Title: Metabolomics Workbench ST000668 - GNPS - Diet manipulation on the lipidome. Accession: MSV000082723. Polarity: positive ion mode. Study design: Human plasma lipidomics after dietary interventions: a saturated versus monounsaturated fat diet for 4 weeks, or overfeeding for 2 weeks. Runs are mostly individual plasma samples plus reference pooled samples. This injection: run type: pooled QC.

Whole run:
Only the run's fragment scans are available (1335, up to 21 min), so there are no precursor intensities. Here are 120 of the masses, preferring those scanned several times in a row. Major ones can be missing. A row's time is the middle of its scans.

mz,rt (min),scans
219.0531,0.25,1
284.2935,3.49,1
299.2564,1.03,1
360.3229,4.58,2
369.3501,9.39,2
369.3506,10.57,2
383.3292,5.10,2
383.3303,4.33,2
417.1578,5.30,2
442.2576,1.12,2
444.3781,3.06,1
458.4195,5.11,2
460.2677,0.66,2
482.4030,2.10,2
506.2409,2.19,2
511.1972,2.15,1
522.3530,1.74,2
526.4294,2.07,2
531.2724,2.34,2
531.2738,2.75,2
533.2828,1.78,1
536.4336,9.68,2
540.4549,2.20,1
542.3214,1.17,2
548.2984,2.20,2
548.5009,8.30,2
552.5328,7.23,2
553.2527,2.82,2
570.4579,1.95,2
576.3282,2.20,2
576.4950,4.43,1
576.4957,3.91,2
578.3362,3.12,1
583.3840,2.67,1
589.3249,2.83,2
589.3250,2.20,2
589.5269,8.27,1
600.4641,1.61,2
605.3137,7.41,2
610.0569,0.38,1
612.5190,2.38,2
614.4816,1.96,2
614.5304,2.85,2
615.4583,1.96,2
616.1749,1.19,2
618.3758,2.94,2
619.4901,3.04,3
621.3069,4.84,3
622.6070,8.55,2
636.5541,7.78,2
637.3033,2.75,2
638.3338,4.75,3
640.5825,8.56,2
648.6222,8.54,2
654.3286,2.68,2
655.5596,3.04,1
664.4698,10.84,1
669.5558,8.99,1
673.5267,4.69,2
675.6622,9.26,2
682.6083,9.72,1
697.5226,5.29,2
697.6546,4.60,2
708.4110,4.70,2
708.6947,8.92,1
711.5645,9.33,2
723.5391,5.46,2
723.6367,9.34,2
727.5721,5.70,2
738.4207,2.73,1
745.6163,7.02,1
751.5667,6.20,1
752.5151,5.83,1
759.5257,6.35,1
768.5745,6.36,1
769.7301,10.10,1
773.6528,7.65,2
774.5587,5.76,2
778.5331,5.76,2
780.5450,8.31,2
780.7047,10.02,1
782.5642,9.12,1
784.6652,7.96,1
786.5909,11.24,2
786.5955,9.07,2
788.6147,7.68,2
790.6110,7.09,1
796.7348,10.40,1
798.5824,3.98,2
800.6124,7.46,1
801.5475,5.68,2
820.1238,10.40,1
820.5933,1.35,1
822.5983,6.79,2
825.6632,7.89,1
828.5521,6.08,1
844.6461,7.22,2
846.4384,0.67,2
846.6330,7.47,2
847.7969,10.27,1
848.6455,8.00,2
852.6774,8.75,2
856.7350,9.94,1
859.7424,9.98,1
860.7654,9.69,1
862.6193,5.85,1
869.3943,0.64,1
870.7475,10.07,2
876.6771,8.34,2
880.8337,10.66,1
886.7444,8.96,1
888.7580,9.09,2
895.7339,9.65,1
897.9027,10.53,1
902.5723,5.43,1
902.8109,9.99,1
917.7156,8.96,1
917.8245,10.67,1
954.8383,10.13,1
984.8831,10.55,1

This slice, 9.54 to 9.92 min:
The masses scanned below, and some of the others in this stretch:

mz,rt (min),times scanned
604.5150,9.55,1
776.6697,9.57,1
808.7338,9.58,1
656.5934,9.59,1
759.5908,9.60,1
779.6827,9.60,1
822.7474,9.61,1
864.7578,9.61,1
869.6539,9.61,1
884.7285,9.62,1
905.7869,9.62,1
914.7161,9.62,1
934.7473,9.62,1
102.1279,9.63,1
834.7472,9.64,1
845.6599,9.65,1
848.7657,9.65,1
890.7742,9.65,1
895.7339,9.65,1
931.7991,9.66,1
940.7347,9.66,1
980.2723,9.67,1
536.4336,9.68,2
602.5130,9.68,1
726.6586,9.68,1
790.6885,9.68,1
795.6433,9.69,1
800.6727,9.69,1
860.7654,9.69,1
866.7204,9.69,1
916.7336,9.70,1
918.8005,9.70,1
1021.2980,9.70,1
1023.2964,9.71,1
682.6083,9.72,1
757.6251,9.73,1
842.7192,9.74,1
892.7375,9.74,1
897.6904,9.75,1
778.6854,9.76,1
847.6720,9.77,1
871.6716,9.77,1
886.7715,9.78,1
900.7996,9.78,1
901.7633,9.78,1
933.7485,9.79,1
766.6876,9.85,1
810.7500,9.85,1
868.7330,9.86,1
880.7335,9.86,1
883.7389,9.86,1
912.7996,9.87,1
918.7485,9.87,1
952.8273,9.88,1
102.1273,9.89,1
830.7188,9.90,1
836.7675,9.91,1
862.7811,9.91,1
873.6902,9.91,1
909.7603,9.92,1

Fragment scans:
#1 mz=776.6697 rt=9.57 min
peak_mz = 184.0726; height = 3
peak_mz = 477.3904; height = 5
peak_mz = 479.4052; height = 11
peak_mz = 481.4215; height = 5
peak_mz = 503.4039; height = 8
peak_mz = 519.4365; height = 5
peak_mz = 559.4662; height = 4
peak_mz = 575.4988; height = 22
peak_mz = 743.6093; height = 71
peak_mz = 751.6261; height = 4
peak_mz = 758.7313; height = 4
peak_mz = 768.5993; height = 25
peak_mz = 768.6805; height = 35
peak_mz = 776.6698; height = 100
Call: [M+NH4]+ of TG 45:3, C48H86O6 (rule-based lipid annotation). Only the total of carbons and double bonds is known.

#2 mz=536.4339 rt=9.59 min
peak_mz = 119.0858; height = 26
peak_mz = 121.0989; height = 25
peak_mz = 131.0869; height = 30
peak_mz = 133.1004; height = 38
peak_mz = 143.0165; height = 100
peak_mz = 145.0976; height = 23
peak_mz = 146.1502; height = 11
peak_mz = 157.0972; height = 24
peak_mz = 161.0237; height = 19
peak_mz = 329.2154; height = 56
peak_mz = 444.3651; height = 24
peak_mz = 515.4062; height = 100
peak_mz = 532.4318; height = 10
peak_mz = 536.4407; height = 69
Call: By mass alone: 133.1004 C10H13+, 119.0858 C9H11+. No confident formula. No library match.

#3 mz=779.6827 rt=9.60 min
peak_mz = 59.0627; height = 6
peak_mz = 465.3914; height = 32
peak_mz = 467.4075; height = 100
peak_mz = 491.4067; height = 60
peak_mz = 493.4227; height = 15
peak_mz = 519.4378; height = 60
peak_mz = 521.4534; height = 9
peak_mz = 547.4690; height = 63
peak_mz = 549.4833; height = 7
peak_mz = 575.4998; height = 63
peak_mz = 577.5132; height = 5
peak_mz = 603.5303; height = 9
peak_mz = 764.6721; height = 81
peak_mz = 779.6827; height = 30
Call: Tentative composition C47H91N2O6+. Another ion of the same compound would help confirm this.

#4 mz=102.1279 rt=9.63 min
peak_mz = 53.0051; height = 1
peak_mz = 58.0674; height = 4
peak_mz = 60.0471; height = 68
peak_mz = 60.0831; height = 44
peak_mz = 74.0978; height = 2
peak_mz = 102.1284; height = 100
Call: Tentative composition C6H16N+.

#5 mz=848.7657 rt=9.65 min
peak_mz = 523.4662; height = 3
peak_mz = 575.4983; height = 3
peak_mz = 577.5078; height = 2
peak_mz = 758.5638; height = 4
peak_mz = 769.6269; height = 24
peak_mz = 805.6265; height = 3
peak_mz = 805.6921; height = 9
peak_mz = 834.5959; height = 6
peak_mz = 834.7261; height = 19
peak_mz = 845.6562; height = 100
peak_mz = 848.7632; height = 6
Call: Tentative composition C53H102NO6+. Some main peaks are unassigned, so the spectrum may be mixed.

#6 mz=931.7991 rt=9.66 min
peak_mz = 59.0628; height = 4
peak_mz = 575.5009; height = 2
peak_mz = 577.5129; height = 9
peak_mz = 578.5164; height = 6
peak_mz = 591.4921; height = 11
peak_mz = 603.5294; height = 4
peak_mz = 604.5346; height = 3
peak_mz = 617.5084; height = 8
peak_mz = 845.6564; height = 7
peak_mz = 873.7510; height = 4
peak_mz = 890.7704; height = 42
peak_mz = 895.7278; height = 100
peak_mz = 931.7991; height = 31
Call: Tentative composition C57H107N2O7+. Another ion of the same compound would help confirm this. Some main peaks are unassigned, so the spectrum may be mixed.

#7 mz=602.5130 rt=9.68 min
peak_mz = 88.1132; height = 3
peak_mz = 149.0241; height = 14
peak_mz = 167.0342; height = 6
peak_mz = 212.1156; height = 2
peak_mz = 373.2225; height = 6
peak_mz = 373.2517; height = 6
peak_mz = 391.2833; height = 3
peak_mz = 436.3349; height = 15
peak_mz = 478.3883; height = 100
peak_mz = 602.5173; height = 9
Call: Tentative formulas, best first: C38H68NO4+ 0.54. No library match.

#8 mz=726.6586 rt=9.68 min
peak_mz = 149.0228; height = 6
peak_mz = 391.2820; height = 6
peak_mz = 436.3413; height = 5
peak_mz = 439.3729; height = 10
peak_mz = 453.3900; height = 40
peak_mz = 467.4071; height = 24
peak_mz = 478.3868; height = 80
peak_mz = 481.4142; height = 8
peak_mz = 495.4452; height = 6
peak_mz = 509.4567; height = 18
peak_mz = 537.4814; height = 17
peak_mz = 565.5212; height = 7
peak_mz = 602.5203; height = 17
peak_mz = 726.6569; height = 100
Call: Lipid: TG 41:0 (C44H84O6, [M+NH4]+).

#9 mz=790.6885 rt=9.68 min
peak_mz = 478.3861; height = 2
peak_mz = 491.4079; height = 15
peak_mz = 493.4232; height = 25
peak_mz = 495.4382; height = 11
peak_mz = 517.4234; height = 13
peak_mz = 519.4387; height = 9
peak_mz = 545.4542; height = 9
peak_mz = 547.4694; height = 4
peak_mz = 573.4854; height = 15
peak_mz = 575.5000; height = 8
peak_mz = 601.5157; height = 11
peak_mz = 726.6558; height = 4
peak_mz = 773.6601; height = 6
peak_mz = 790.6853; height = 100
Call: [M+NH4]+ of TG 46:3, C49H88O6 (rule-based lipid annotation).

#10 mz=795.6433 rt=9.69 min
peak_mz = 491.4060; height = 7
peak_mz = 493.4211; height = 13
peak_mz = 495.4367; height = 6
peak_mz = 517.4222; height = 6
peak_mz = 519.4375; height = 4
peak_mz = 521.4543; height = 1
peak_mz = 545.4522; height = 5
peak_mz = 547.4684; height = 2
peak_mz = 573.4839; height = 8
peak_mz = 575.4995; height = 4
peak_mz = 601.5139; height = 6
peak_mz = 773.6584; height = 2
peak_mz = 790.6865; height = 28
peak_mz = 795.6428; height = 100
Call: Comes out with scan 9, and together they fit one molecule, C49H88O6, as [M+NH4]+ there and [M+Na]+ here. That would make the ion C49H88NaO6+.

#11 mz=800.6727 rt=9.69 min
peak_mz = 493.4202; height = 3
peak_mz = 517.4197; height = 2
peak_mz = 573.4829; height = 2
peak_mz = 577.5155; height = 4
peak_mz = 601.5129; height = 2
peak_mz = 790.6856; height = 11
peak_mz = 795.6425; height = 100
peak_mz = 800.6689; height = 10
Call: Tentative composition C48H91NNaO6+. Another ion of the same compound would help confirm this. Some main peaks are unassigned, so the spectrum may be mixed.

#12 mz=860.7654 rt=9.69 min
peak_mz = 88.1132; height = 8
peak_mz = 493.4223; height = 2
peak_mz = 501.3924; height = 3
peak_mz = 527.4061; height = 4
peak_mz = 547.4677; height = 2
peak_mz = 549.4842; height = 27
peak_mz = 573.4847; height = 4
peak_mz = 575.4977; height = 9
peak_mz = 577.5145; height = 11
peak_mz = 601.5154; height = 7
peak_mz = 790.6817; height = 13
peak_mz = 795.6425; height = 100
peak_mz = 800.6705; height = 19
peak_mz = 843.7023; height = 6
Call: Tentative composition C54H102NO6+. Some main peaks are unassigned, so the spectrum may be mixed.

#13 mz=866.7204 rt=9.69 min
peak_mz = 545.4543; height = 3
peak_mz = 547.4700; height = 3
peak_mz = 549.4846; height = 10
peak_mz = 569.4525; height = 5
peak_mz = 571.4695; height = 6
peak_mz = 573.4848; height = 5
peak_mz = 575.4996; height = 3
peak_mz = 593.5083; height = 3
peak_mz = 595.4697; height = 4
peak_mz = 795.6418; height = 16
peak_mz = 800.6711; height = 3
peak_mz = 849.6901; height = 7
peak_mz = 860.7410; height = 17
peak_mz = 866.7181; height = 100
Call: [M+NH4]+ of TG 52:7, C55H92O6 (rule-based lipid annotation).

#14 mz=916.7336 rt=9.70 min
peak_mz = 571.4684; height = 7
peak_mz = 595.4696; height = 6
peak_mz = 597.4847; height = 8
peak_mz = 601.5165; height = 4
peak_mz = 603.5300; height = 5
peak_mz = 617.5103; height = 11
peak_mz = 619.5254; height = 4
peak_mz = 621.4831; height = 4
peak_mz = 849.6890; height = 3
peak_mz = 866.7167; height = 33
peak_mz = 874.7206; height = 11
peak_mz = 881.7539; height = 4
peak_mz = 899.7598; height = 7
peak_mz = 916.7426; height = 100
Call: Ion formula C59H98NO6+; adduct and structure open. Class: Glycerolipids.

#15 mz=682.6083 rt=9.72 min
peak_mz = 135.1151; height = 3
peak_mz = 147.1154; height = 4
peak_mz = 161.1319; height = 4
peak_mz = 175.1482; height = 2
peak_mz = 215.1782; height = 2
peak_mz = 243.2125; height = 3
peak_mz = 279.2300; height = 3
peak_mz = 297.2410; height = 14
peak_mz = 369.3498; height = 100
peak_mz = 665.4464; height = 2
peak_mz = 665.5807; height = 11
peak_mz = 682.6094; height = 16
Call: [M+NH4]+ of CE 18:2;O, C45H76O3.

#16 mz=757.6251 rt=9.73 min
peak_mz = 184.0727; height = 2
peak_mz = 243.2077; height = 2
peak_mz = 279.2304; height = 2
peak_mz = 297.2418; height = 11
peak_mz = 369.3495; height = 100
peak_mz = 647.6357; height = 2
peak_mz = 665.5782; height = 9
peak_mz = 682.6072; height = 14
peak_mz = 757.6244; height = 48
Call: Tentative formulas, best first: C43H85N2O8+ 0.22. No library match.

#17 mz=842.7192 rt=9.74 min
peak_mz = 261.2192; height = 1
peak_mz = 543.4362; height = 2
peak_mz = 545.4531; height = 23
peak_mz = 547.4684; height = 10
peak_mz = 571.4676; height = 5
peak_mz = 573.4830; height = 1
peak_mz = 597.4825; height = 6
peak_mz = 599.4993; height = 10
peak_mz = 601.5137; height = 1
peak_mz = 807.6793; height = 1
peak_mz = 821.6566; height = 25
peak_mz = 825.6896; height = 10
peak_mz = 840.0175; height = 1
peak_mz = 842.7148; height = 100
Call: triacylglycerol; TG 50:5; C53H92O6; [M+NH4]+.

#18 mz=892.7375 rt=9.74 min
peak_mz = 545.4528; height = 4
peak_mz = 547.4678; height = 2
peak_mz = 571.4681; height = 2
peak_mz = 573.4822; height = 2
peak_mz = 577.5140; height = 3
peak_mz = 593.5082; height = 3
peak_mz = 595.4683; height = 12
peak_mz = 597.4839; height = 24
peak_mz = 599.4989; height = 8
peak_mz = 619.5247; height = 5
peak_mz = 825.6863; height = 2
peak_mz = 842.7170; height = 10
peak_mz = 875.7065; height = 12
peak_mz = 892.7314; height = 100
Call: Ion formula C57H98NO6+; adduct and structure open. Class: Glycerolipids.

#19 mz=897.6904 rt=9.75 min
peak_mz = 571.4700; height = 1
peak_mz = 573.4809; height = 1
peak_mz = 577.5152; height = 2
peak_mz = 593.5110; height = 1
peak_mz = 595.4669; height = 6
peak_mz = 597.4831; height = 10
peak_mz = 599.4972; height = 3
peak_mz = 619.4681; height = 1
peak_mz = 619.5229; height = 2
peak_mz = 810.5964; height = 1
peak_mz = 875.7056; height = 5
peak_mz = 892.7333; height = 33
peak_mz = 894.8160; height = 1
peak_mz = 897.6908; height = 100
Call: Ion formula C57H94NaO6+; adduct and structure open.

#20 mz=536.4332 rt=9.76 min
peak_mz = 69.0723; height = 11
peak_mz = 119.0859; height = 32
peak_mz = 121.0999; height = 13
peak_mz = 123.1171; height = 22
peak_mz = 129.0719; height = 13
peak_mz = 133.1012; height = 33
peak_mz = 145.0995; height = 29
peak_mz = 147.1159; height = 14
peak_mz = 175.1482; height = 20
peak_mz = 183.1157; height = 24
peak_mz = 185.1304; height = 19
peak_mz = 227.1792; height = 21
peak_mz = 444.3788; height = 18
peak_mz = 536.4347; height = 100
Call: By mass alone: 147.1159 C11H15+, 133.1012 C10H13+, 123.1171 C9H15+, 119.0859 C9H11+. No confident formula. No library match.

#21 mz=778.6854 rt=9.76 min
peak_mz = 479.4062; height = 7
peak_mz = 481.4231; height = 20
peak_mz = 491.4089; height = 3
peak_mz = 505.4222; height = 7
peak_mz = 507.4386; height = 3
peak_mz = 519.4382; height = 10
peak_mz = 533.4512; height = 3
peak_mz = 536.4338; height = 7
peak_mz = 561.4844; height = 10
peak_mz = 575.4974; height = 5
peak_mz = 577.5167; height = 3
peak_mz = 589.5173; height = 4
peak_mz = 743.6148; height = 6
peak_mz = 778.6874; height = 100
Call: Level 3: TG 45:2 | C48H88O6 | [M+NH4]+.

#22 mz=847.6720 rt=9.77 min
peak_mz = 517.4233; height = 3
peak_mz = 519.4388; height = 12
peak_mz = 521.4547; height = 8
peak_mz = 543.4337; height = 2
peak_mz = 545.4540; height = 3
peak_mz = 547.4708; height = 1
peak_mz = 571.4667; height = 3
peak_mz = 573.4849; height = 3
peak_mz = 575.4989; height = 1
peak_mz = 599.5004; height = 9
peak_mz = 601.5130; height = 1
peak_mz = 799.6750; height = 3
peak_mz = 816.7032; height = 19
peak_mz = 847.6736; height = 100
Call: Comes out with scan 17, and the two masses fit one molecule, C53H92O6, as [M+NH4]+ there and [M+Na]+ here. The ion is then C53H92NaO6+.

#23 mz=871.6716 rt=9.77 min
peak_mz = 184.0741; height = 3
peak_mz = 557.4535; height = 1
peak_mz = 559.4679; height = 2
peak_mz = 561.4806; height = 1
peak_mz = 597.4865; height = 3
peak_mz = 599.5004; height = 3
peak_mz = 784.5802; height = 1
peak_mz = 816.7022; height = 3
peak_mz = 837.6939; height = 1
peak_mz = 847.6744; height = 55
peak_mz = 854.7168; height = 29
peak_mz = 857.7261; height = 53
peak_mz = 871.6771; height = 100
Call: Comes out with scan 13, and the two masses fit one molecule, C55H92O6, as [M+NH4]+ there and [M+Na]+ here. The ion is then C55H92NaO6+.

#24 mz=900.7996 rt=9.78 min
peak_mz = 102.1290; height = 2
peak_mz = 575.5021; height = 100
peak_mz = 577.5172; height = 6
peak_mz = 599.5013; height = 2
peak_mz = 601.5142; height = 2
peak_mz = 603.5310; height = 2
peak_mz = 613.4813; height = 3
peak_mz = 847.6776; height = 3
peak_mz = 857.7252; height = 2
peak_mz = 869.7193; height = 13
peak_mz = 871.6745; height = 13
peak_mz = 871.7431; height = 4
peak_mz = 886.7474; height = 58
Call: Tentative composition C57H106NO6+.

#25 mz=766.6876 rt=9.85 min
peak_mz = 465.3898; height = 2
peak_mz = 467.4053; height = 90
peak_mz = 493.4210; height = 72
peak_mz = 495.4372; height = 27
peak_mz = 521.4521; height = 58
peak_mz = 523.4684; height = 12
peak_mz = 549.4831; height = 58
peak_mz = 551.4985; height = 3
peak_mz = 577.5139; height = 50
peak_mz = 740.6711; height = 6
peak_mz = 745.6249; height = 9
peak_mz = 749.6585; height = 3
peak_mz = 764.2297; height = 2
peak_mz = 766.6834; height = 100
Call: Lipid: TG 44:1 (C47H88O6, [M+NH4]+).

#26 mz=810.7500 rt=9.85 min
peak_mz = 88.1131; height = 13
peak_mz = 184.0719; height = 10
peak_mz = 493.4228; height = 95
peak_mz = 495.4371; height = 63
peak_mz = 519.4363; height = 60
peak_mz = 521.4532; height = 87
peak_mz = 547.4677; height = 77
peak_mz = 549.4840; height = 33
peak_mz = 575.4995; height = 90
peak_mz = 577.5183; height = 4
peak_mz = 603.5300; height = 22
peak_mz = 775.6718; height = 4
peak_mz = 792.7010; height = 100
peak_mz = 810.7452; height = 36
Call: Tentative composition C50H100NO6+. Some main peaks are unassigned, so the spectrum may be mixed.

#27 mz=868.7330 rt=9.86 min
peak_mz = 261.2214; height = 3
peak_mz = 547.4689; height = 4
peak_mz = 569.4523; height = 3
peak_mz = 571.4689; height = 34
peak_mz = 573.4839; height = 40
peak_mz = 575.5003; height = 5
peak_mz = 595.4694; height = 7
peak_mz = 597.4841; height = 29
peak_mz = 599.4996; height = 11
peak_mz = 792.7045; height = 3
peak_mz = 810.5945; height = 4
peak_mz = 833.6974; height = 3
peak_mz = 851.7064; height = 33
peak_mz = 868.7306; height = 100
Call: Level 3: TG 52:6 | C55H94O6 | [M+NH4]+.

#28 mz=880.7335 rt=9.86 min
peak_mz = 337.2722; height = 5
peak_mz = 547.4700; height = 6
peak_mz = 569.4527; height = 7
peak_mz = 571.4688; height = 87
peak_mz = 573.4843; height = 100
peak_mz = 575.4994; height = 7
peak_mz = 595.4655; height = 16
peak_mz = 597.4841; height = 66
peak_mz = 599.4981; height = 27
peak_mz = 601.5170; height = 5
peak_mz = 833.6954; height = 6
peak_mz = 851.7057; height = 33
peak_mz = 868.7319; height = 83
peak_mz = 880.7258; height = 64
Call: Formula only (level 4): ion C56H98NO6+; adduct uncertain.

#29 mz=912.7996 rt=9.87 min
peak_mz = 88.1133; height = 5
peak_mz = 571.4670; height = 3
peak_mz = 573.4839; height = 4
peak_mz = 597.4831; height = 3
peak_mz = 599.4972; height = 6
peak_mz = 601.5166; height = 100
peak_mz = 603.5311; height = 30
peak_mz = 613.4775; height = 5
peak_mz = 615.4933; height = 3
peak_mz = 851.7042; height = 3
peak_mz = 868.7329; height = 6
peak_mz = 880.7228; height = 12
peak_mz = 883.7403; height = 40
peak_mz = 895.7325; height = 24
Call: Level 3: TG 55:5 | C58H102O6 | [M+NH4]+. Sum composition; the individual chains are not resolved.

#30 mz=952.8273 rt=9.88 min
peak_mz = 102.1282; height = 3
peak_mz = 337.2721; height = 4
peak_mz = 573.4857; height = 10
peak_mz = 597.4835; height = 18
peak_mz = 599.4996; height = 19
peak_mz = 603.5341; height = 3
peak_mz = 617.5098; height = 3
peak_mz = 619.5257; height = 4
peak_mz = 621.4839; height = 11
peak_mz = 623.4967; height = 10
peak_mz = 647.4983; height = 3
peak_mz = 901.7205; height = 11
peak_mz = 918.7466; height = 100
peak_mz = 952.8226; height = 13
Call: Ion formula C61H110NO6+; adduct and structure open. Some main peaks are unassigned, so the spectrum may be mixed.

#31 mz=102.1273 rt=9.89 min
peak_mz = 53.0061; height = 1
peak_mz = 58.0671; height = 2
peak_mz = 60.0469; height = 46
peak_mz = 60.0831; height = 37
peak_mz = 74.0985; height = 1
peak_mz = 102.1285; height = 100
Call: Tentative composition C6H16N+. Possibly formed in the source.

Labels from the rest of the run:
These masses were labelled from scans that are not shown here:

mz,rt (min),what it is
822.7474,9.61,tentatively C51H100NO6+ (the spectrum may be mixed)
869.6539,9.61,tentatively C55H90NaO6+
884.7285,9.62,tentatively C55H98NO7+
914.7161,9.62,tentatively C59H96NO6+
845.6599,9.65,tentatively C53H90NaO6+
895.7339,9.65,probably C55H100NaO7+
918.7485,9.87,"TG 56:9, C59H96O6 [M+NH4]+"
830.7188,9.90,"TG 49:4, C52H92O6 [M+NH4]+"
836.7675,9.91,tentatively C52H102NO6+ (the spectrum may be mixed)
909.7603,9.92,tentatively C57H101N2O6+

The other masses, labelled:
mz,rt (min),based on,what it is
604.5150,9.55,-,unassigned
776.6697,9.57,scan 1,"TG 45:3, C48H86O6 [M+NH4]+"
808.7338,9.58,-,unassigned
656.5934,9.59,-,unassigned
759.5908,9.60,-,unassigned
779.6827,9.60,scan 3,tentatively C47H91N2O6+
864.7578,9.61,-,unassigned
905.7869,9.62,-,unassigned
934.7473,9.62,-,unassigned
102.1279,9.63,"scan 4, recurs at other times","tentatively C6H16N+ (perhaps background, or a peak's tail)"
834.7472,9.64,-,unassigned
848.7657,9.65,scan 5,tentatively C53H102NO6+ (the spectrum may be mixed)
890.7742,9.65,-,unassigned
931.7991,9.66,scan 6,tentatively C57H107N2O7+ (the spectrum may be mixed)
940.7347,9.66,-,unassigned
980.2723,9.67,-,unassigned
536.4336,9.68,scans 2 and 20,unassigned
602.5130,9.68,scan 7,unassigned
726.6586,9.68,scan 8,"TG 41:0, C44H84O6 [M+NH4]+"
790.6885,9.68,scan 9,"TG 46:3, C49H88O6 [M+NH4]+"
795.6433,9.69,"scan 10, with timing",probably [M+Na]+ of the molecule that gives 790.6885 (TG 46:3)
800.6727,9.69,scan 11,tentatively C48H91NNaO6+ (the spectrum may be mixed)
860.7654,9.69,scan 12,tentatively C54H102NO6+ (the spectrum may be mixed)
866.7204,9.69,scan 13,"TG 52:7, C55H92O6 [M+NH4]+"
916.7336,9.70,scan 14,C59H98NO6+
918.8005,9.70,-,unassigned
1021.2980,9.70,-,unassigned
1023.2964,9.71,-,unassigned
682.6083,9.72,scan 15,"CE 18:2;O, C45H76O3 [M+NH4]+"
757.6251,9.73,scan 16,unassigned
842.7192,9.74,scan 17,"TG 50:5, C53H92O6 [M+NH4]+"
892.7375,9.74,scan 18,C57H98NO6+
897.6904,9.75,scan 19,probably C57H94NaO6+
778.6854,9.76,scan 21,"TG 45:2, C48H88O6 [M+NH4]+"
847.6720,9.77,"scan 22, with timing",probably [M+Na]+ of the molecule that gives 842.7192 (TG 50:5)
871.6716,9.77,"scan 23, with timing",probably [M+Na]+ of the molecule that gives 866.7204 (TG 52:7)
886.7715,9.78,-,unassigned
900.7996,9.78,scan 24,tentatively C57H106NO6+
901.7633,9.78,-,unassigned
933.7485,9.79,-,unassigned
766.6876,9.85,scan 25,"TG 44:1, C47H88O6 [M+NH4]+"
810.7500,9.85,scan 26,tentatively C50H100NO6+ (the spectrum may be mixed)
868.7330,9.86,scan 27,"TG 52:6, C55H94O6 [M+NH4]+"
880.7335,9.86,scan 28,C56H98NO6+
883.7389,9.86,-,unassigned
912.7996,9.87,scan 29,"TG 55:5, C58H102O6 [M+NH4]+"
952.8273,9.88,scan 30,probably C61H110NO6+ (the spectrum may be mixed)
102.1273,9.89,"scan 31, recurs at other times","tentatively C6H16N+ (perhaps background, or a peak's tail)"
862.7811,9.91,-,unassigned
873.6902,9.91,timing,probably [M+Na]+ of the molecule that gives 868.7330 (TG 52:6)

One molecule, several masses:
- At 9.68 min, 2 masses probably come from one molecule, TG 46:3 (C49H88O6): 790.6885 [M+NH4]+ and 795.6433 [M+Na]+.
- At 9.69 min, 2 masses probably come from one molecule, TG 52:7 (C55H92O6): 866.7204 [M+NH4]+ and 871.6716 [M+Na]+.
- At 9.74 min, 2 masses probably come from one molecule, TG 50:5 (C53H92O6): 842.7192 [M+NH4]+ and 847.6720 [M+Na]+.
- At 9.86 min, 2 masses probably come from one molecule, TG 52:6 (C55H94O6): 868.7330 [M+NH4]+ and 873.6902 [M+Na]+.